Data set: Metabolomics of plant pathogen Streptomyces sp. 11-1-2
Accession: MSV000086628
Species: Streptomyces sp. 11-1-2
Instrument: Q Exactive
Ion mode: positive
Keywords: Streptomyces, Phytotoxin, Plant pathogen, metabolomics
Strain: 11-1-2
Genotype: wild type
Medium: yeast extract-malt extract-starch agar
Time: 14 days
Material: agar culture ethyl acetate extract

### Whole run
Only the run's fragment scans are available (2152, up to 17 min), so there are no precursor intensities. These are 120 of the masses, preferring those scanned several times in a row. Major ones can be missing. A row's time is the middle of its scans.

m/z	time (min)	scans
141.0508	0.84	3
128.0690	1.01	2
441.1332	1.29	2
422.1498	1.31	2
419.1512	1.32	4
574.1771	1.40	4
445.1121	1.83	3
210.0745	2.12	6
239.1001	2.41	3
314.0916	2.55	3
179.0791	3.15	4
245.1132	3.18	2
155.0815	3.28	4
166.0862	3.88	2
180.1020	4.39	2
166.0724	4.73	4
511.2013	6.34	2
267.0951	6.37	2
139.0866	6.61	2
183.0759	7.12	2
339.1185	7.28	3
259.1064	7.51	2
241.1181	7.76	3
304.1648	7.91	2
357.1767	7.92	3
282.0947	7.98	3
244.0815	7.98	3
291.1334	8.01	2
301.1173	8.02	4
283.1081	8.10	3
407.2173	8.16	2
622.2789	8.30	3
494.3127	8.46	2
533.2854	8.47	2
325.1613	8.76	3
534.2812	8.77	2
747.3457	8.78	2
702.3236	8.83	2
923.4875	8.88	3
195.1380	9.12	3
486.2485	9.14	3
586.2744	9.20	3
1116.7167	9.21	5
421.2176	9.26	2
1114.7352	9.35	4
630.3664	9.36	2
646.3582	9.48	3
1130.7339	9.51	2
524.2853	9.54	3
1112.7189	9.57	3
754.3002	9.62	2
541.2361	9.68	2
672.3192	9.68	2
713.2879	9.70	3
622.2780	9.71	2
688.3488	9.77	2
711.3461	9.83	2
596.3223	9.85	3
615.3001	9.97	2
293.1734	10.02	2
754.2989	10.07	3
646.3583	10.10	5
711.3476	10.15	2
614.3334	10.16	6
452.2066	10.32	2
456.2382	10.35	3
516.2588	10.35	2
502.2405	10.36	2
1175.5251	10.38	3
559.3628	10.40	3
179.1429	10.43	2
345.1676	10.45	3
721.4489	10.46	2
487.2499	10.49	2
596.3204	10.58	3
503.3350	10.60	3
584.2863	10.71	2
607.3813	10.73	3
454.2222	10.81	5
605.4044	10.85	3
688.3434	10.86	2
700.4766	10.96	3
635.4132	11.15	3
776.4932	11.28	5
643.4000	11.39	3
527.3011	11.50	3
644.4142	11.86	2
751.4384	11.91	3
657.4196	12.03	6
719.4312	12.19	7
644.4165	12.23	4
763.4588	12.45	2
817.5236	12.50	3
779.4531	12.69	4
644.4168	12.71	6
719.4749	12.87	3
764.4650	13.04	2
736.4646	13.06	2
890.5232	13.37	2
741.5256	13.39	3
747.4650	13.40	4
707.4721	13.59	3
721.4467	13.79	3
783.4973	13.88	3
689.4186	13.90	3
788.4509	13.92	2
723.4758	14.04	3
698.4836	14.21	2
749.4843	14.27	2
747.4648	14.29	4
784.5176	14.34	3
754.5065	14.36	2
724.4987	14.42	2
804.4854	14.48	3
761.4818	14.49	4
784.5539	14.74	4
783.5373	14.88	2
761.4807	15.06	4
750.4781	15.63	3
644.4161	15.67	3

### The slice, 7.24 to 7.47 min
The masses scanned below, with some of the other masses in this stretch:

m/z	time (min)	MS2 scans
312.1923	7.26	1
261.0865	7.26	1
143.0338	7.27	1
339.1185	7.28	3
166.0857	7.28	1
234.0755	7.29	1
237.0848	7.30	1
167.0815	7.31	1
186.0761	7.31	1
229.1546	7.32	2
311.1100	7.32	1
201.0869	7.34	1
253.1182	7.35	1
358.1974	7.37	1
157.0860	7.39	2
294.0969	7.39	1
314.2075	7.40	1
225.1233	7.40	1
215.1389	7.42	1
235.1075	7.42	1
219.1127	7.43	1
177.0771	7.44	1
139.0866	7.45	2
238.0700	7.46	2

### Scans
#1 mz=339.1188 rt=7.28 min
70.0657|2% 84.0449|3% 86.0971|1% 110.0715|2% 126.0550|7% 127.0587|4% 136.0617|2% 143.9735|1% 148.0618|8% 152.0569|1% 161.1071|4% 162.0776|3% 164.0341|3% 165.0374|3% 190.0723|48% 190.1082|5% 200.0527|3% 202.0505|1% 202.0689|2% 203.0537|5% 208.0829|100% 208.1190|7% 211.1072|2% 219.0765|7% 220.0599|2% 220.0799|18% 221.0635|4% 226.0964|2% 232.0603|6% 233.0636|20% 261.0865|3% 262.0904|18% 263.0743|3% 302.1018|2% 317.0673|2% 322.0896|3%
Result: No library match. Tentative formulas, best first: C16H23N2O2S2+, score 0.15. By mass alone: 148.0618 C6H6N5+, 126.0550 C6H8NO2+.

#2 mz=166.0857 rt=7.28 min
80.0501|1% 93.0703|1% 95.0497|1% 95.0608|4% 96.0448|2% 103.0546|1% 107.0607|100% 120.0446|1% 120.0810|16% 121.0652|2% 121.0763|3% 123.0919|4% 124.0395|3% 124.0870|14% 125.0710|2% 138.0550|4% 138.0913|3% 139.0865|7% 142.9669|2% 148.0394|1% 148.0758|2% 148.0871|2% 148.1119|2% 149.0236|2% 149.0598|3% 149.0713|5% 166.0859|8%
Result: Tentative composition C9H12NO2+. This scan alone may not settle the call. Much of the strong signal is not assigned to this ion.

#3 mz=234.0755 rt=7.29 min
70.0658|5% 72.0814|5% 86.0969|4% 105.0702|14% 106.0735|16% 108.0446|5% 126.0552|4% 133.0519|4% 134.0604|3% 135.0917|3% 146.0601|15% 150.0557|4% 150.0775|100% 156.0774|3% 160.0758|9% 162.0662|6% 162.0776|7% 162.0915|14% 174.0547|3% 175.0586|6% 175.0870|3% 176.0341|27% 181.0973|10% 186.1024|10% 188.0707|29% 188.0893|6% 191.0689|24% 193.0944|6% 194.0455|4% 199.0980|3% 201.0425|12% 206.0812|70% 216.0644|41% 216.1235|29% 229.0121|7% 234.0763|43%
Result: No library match. Formula: undetermined. Neutral losses: H2O to 216.0644, CO to 206.0812, HNCO to 191.0689, CH2O2 to 188.0707. By mass alone: 162.0776 C7H8N5+, 162.0662 C8H8N3O+, 105.0702 C8H9+.

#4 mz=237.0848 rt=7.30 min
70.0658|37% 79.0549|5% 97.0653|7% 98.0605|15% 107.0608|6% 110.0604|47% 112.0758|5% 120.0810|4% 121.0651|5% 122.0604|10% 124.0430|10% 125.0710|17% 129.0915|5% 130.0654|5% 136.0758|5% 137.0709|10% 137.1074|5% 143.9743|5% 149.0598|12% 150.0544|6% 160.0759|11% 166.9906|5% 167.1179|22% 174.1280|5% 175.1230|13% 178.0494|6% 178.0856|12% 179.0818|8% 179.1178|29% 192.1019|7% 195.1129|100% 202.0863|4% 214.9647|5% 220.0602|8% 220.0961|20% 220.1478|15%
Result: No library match. Formula: undetermined. By mass alone: 137.0709 C7H9N2O+, 136.0758 C8H10NO+, 125.0710 C6H9N2O+, 122.0604 C7H8NO+, 110.0604 C6H8NO+, 107.0608 C6H7N2+, 98.0605 C5H8NO+, 97.0653 C6H9O+.

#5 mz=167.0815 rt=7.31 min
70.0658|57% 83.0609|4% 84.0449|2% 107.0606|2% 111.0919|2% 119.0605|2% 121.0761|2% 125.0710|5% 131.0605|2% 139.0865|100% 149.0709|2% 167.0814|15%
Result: The ion is C8H11N2O2+.
Peaks: 70.0658 C4H8N+ (C4H3NO2 lost); 125.0710 C6H9N2O+ (C2H2O lost); 139.0865 C7H11N2O+ (CO lost); 167.0814 C8H11N2O2+ precursor
Chance of each structure for C8H10N2O2 [M+H]+: C=C1NC(=O)C2CCCN2C1=O (0.29); other (0.71)

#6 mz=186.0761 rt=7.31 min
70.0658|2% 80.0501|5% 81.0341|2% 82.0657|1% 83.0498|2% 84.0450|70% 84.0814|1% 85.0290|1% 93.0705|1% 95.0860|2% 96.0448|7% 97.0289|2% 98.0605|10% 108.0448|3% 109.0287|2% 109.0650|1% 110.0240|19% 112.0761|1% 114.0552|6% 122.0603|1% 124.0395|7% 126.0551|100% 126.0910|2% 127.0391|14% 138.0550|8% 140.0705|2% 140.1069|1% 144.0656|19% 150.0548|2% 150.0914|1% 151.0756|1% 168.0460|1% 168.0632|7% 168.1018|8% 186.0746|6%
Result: The ion is C8H12NO4+.
Peaks: 80.0501 C5H6N+ (C3H6O4 lost); 84.0450 C4H6NO+ (C4H6O3 lost); 96.0448 C5H6NO+ (C3H6O3 lost); 98.0605 C5H8NO+ (C3H4O3 lost); 110.0240 C5H4NO2+ (C3H8O2 lost); 114.0552 C5H8NO2+ (C3H4O2 lost); 124.0395 C6H6NO2+ (C2H6O2 lost); 126.0551 C6H8NO2+ (C2H4O2 lost); 127.0391 C6H7O3+ (C2H5NO lost); 138.0550 C7H8NO2+ (CH4O2 lost); 144.0656 C6H10NO3+ (C2H2O lost); 186.0746 C8H12NO4+ precursor

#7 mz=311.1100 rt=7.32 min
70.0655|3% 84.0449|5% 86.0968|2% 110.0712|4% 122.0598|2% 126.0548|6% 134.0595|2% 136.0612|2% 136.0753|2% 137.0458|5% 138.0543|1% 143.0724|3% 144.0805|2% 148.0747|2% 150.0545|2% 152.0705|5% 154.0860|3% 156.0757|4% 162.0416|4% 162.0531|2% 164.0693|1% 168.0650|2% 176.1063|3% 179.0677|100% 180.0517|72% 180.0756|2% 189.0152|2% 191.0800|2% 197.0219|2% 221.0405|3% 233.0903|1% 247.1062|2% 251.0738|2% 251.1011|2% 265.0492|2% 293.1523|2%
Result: C11H15N6O5+; most likely C11H14N6O5 as [M+H]+. No structure assigned.
Peaks: 84.0449 C4H6NO+; 126.0548 C6H8NO2+ (C5H7N5O3 lost); 137.0458 C5H5N4O+ (C6H10N2O4 lost); 152.0705 C8H10NO2+ (C3H5N5O3 lost); 162.0416 C6H4N5O+ (C5H11NO4 lost); 179.0677 C6H7N6O+ (C5H8O4 lost); 180.0517 C6H6N5O2+ (C5H9NO3 lost)

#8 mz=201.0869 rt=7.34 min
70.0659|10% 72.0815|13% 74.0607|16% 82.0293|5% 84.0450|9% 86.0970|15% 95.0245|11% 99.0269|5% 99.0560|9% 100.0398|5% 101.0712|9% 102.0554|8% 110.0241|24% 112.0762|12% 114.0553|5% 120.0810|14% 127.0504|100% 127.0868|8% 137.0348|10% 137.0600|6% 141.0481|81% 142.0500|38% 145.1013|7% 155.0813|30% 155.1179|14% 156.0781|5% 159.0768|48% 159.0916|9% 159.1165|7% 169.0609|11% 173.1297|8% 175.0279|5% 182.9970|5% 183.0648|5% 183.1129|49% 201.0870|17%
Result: The ion is C8H13N2O4+.
Peaks: 70.0659 C4H8N+ (C4H5NO4 lost); 72.0815 C4H10N+ (C4H3NO4 lost); 74.0607 C3H8NO+ (C5H5NO3 lost); 82.0293 C4H4NO+ (C4H9NO3 lost); 84.0450 C4H6NO+ (C4H7NO3 lost); 86.0970 C5H12N+ (C3HNO4 lost); 95.0245 C4H3N2O+ (C4H10O3 lost); 99.0560 C4H7N2O+ (C4H6O3 lost); 100.0398 C4H6NO2+ (C4H7NO2 lost); 101.0712 C4H9N2O+ (C4H4O3 lost); 102.0554 C4H8NO2+ (C4H5NO2 lost); 110.0241 C5H4NO2+ (C3H9NO2 lost); 112.0762 C6H10NO+ (C2H3NO3 lost); 114.0553 C5H8NO2+ (C3H5NO2 lost); 127.0504 C5H7N2O2+ (C3H6O2 lost); 127.0868 C6H11N2O+ (C2H2O3 lost); 137.0348 C6H5N2O2+; 155.0813 C7H11N2O2+ (CH2O2 lost); 159.0768 C6H11N2O3+ (C2H2O lost); 169.0609 C7H9N2O3+ (CH4O lost); 201.0870 C8H13N2O4+ precursor

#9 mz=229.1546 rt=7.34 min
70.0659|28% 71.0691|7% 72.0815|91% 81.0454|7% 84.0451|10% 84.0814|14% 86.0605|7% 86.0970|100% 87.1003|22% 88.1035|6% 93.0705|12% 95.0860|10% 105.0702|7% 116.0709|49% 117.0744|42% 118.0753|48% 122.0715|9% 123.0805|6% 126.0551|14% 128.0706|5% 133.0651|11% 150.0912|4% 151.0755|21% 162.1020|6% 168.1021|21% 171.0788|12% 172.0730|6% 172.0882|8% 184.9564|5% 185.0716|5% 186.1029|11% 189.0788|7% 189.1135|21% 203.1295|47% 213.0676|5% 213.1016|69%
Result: C11H21N2O3+; most likely C11H20N2O3 as [M+H]+. No structure assigned. Class: Carboxylic acids and derivatives.
Peaks: 70.0659 C4H8N+ (C7H13NO3 lost); 72.0815 C4H10N+ (C7H11NO3 lost); 81.0454 C4H5N2+ (C7H16O3 lost); 84.0451 C4H6NO+ (C7H15NO2 lost); 84.0814 C5H10N+ (C6H11NO3 lost); 86.0605 C4H8NO+ (C7H13NO2 lost); 86.0970 C5H12N+ (C6H9NO3 lost); 93.0705 C7H9+ (C4H12N2O3 lost); 95.0860 C7H11+ (C4H10N2O3 lost); 105.0702 C8H9+; 116.0709 C5H10NO2+ (C6H11NO lost); 123.0805 C8H11O+ (C3H10N2O2 lost); 126.0551 C6H8NO2+ (C5H13NO lost); 128.0706 C6H10NO2+ (C5H11NO lost); 133.0651 C9H9O+; 150.0912 C9H12NO+; 151.0755 C9H11O2+; 168.1021 C9H14NO2+ (C2H7NO lost)

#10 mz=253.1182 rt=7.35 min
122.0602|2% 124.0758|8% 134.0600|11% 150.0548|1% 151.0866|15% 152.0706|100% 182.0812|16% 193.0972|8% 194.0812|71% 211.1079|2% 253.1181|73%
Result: C12H17N2O4+; most likely C12H16N2O4 as [M+H]+. No structure assigned. Class: Pyridines and derivatives.
Peaks: 124.0758 C7H10NO+ (C5H7NO3 lost); 134.0600 C8H8NO+ (C4H9NO3 lost); 151.0866 C8H11N2O+ (C4H6O3 lost); 152.0706 C8H10NO2+ (C4H7NO2 lost); 182.0812 C9H12NO3+ (C3H5NO lost); 193.0972 C10H13N2O2+ (C2H4O2 lost); 194.0812 C10H12NO3+ (C2H5NO lost); 253.1181 C12H17N2O4+ precursor
Chance of each structure for C12H16N2O4 [M+H]+: CC(=O)NCc1c(COC(C)=O)cnc(C)c1O (in silico) (0.20); CC(=O)NCc1c(CO)cnc(C)c1OC(C)=O (0.03); other (0.77)

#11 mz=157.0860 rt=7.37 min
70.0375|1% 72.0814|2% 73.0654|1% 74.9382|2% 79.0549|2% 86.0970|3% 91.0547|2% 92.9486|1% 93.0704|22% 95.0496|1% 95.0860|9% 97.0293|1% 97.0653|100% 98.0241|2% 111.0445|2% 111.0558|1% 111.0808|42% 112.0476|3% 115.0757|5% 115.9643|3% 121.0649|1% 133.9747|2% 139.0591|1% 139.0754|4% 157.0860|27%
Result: The ion is C8H13O3+.
Peaks: 93.0704 C7H9+ (CH2O2 + H2O lost); 95.0860 C7H11+ (CH2O3 lost); 97.0653 C6H9O+ (C2H4O2 lost); 111.0808 C7H11O+ (CH2O2 lost); 115.0757 C6H11O2+ (C2H2O lost); 139.0754 C8H11O2+ (H2O lost); 157.0860 C8H13O3+ precursor

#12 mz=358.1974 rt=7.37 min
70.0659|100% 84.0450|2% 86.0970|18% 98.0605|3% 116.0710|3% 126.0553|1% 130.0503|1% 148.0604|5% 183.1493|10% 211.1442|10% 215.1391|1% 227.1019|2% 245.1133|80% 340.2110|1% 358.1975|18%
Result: [M+H]+ of C16H27N3O6; a weak lead is Ile-Pro-Glu, CCC(C)C(N)C(=O)N1CCCC1C(=O)NC(CCC(=O)O)C(=O)O or something close to it.
Peaks: 70.0659 C4H8N+; 86.0970 C5H12N+; 148.0604 C5H10NO4+; 183.1493 C10H19N2O+ (C6H9NO5 lost); 211.1442 C11H19N2O2+ (C5H9NO4 lost); 245.1133 C10H17N2O5+ (C6H11NO lost); 358.1975 C16H28N3O6+ precursor
Chance of each structure for C16H27N3O6 [M+H]+: Ile-Pro-Glu, CCC(C)C(N)C(=O)N1CCCC1C(=O)NC(CCC(=O)O)C(=O)O (0.13); Leu-Pro-Glu, CC(C)CC(N)C(=O)N1CCCC1C(=O)NC(CCC(=O)O)C(=O)O (0.10); other (0.77)

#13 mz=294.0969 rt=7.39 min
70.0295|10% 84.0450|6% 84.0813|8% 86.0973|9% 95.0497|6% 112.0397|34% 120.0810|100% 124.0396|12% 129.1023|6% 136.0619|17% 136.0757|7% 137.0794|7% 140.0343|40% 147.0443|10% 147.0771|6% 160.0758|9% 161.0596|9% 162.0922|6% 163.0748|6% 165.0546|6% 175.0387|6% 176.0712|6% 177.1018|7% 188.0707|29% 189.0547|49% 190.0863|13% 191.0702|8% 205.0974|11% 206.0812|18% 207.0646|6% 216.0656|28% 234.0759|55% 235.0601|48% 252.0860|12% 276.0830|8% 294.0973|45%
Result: Tentative composition C14H16NO6+.
Peaks: 70.0295 C3H4NO+; 84.0450 C4H6NO+; 84.0813 C5H10N+; 95.0497 C6H7O+ (C8H9NO5 lost); 112.0397 C5H6NO2+ (C9H10O4 lost); 120.0810 C8H10N+ (C6H6O6 lost); 124.0396 C6H6NO2+ (C8H10O4 lost); 136.0757 C8H10NO+ (C6H6O5 lost); 140.0343 C6H6NO3+ (C8H10O3 lost); 147.0443 C9H7O2+ (C5H9NO4 lost); 160.0758 C10H10NO+ (C4H6O5 lost); 161.0596 C10H9O2+ (C4H7NO4 lost); 162.0922 C10H12NO+ (C4H4O5 lost); 163.0748 C10H11O2+ (C4H5NO4 lost); 165.0546 C9H9O3+ (C5H7NO3 lost); 175.0387 C10H7O3+ (C4H9NO3 lost); 176.0712 C10H10NO2+ (C4H6O4 lost); 188.0707 C11H10NO2+ (C3H6O4 lost); 189.0547 C11H9O3+ (C3H7NO3 lost); 190.0863 C11H12NO2+ (C3H4O4 lost); 191.0702 C11H11O3+ (C3H5NO3 lost); 206.0812 C11H12NO3+ (C3H4O3 lost); 207.0646 C11H11O4+ (C3H5NO2 lost); 216.0656 C12H10NO3+ (C2H6O3 lost); 234.0759 C12H12NO4+ (C2H4O2 lost); 235.0601 C12H11O5+ (C2H5NO lost); 294.0973 C14H16NO6+ precursor

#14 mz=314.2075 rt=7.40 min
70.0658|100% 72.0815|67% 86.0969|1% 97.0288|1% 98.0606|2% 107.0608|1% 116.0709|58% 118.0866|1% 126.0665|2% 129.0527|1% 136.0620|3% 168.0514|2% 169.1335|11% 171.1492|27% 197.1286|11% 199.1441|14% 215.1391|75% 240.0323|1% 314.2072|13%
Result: C15H28N3O4+; most likely C15H27N3O4 as [M+H]+. No structure assigned.
Peaks: 70.0658 C4H8N+; 72.0815 C4H10N+; 116.0709 C5H10NO2+ (C10H18N2O2 lost); 169.1335 C9H17N2O+ (C6H11NO3 lost); 171.1492 C9H19N2O+ (C6H9NO3 lost); 197.1286 C10H17N2O2+ (C5H11NO2 lost); 199.1441 C10H19N2O2+ (C5H9NO2 lost); 215.1391 C10H19N2O3+ (C5H9NO lost); 314.2072 C15H28N3O4+ precursor
Chance of each structure for C15H27N3O4 [M+H]+: Val-Pro-Val, CC(C)C(N)C(=O)N1CCCC1C(=O)NC(C(=O)O)C(C)C (0.22); Pro-Val-Val, CC(C)C(NC(=O)C(NC(=O)C1CCCN1)C(C)C)C(=O)O (0.08); Val-Val-Pro, CC(C)C(N)C(=O)NC(C(=O)N1CCCC1C(=O)O)C(C)C (0.06); other (0.64)

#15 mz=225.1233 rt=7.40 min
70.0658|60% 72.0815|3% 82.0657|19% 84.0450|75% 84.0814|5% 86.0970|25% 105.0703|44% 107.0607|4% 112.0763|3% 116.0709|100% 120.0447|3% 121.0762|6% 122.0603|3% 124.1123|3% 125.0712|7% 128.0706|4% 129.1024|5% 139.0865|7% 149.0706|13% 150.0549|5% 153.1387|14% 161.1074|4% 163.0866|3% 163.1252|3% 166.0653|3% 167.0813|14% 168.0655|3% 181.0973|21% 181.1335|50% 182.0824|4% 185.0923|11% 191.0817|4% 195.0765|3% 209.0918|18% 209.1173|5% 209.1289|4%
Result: The ion is C11H17N2O3+. Class: Carboxylic acids and derivatives.
Peaks: 70.0658 C4H8N+ (C7H9NO3 lost); 82.0657 C5H8N+ (C6H9NO3 lost); 84.0450 C4H6NO+ (C7H11NO2 lost); 84.0814 C5H10N+ (C6H7NO3 lost); 86.0970 C5H12N+ (C6H5NO3 lost); 105.0703 C8H9+ (C3H8N2O3 lost); 116.0709 C5H10NO2+ (C6H7NO lost); 121.0762 C7H9N2+ (C4H8O3 lost); 125.0712 C6H9N2O+ (C5H8O2 lost); 128.0706 C6H10NO2+ (C5H7NO lost); 129.1024 C6H13N2O+ (C5H4O2 lost); 139.0865 C7H11N2O+ (C4H6O2 lost); 149.0706 C8H9N2O+ (C3H8O2 lost); 150.0549 C8H8NO2+ (C3H9NO lost); 153.1387 C9H17N2+ (C2O3 lost); 161.1074 C10H13N2+ (CH2O2 + H2O lost); 167.0813 C8H11N2O2+ (C3H6O lost); 181.0973 C9H13N2O2+ (C2H4O lost); 181.1335 C10H17N2O+ (CO2 lost); 185.0923 C8H13N2O3+ (C3H4 lost); 191.0817 C10H11N2O2+; 209.0918 C10H13N2O3+ (CH4 lost)

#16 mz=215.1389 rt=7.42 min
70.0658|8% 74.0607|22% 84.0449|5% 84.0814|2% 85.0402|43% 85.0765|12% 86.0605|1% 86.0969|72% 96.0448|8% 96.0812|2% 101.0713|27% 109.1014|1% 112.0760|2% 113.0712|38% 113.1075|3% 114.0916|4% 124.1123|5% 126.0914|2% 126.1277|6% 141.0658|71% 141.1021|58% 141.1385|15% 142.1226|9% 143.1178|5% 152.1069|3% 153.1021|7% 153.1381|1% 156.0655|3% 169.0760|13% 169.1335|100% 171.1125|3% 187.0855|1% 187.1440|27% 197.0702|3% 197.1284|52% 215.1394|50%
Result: The ion is C10H19N2O3+.
Peaks: 70.0658 C4H8N+ (C6H11NO3 lost); 74.0607 C3H8NO+ (C7H11NO2 lost); 84.0449 C4H6NO+ (C6H13NO2 lost); 85.0402 C3H5N2O+ (C7H14O2 lost); 85.0765 C4H9N2+ (C6H10O3 lost); 86.0969 C5H12N+ (C5H7NO3 lost); 96.0448 C5H6NO+ (C5H13NO2 lost); 101.0713 C4H9N2O+ (C6H10O2 lost); 113.0712 C5H9N2O+ (C5H10O2 lost); 114.0916 C6H12NO+ (C4H7NO2 lost); 124.1123 C8H14N+ (C2H5NO3 lost); 126.1277 C8H16N+ (C2H3NO3 lost); 141.0658 C6H9N2O2+ (C4H10O lost); 141.1021 C7H13N2O+ (C3H6O2 lost); 141.1385 C8H17N2+ (C2H2O3 lost); 142.1226 C8H16NO+ (C2H3NO2 lost); 143.1178 C7H15N2O+ (C3H4O2 lost); 153.1021 C8H13N2O+ (C2H6O2 lost); 169.1335 C9H17N2O+ (CH2O2 lost); 187.1440 C9H19N2O2+ (CO lost); 197.1284 C10H17N2O2+ (H2O lost); 215.1394 C10H19N2O3+ precursor

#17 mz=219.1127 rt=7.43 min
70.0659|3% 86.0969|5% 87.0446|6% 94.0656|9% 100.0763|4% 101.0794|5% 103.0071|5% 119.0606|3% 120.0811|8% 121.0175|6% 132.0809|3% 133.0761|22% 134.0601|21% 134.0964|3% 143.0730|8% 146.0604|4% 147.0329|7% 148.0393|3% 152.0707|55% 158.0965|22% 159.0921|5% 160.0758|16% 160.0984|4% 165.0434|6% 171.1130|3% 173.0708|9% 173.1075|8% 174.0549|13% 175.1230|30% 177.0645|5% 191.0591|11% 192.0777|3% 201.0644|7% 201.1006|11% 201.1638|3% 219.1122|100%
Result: C12H15N2O2+; most likely C12H14N2O2 as [M+H]+. No structure assigned.
Peaks: 70.0659 C4H8N+ (C8H7NO2 lost); 87.0446 C4H7O2+ (C8H8N2 lost); 94.0656 C6H8N+ (C6H7NO2 lost); 100.0763 C5H10NO+ (C7H5NO lost); 119.0606 C7H7N2+ (C5H8O2 lost); 120.0811 C8H10N+ (C4H5NO2 lost); 132.0809 C9H10N+ (C3H5NO2 lost); 133.0761 C8H9N2+ (C4H6O2 lost); 134.0601 C8H8NO+ (C4H7NO lost); 134.0964 C9H12N+ (C3H3NO2 lost); 143.0730 C10H9N+•; 146.0604 C9H8NO+ (C3H7NO lost); 148.0393 C8H6NO2+ (C4H9N lost); 152.0707 C8H10NO2+ (C4H5N lost); 158.0965 C11H12N+ (CH3NO2 lost); 159.0921 C10H11N2+ (C2H4O2 lost); 160.0758 C10H10NO+ (C2H5NO lost); 173.0708 C10H9N2O+ (C2H6O lost); 173.1075 C11H13N2+ (CH2O2 lost); 174.0549 C10H8NO2+ (C2H7N lost); 175.1230 C11H15N2+ (CO2 lost); 219.1122 C12H15N2O2+ precursor

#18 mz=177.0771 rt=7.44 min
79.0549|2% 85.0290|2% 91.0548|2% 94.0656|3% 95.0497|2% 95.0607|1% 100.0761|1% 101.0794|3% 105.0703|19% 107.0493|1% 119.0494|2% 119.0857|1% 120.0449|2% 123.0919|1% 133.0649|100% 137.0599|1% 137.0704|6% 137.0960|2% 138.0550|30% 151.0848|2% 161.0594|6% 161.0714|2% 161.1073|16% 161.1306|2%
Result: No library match. Formula: undetermined. By mass alone: 138.0550 C7H8NO2+, 105.0703 C8H9+.

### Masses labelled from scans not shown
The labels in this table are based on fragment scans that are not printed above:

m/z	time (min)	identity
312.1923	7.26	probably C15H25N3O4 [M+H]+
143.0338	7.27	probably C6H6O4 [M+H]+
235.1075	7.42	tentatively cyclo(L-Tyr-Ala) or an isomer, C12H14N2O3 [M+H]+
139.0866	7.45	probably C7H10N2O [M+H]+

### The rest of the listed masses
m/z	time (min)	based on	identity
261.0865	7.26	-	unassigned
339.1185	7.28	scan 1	unassigned
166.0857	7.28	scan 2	tentatively C9H12NO2+ (the spectrum may be mixed)
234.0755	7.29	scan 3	unassigned
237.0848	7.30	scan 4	unassigned
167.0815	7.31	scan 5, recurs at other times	C8H11N2O2+ (perhaps background, or a peak's tail)
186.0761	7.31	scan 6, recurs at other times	C8H12NO4+ (perhaps background, or a peak's tail)
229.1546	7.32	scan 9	probably C11H20N2O3 [M+H]+
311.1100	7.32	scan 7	probably C11H14N6O5 [M+H]+
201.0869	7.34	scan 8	C8H13N2O4+
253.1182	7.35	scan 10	probably C12H16N2O4 [M+H]+
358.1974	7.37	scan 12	tentatively Ile-Pro-Glu or an isomer, C16H27N3O6 [M+H]+
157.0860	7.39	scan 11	C8H13O3+
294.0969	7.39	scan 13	tentatively C14H16NO6+
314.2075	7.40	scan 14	probably C15H27N3O4 [M+H]+
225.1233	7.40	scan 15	C11H17N2O3+
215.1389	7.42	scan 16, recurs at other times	C10H19N2O3+ (perhaps background, or a peak's tail)
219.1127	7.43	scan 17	probably C12H14N2O2 [M+H]+
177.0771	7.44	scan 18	unassigned
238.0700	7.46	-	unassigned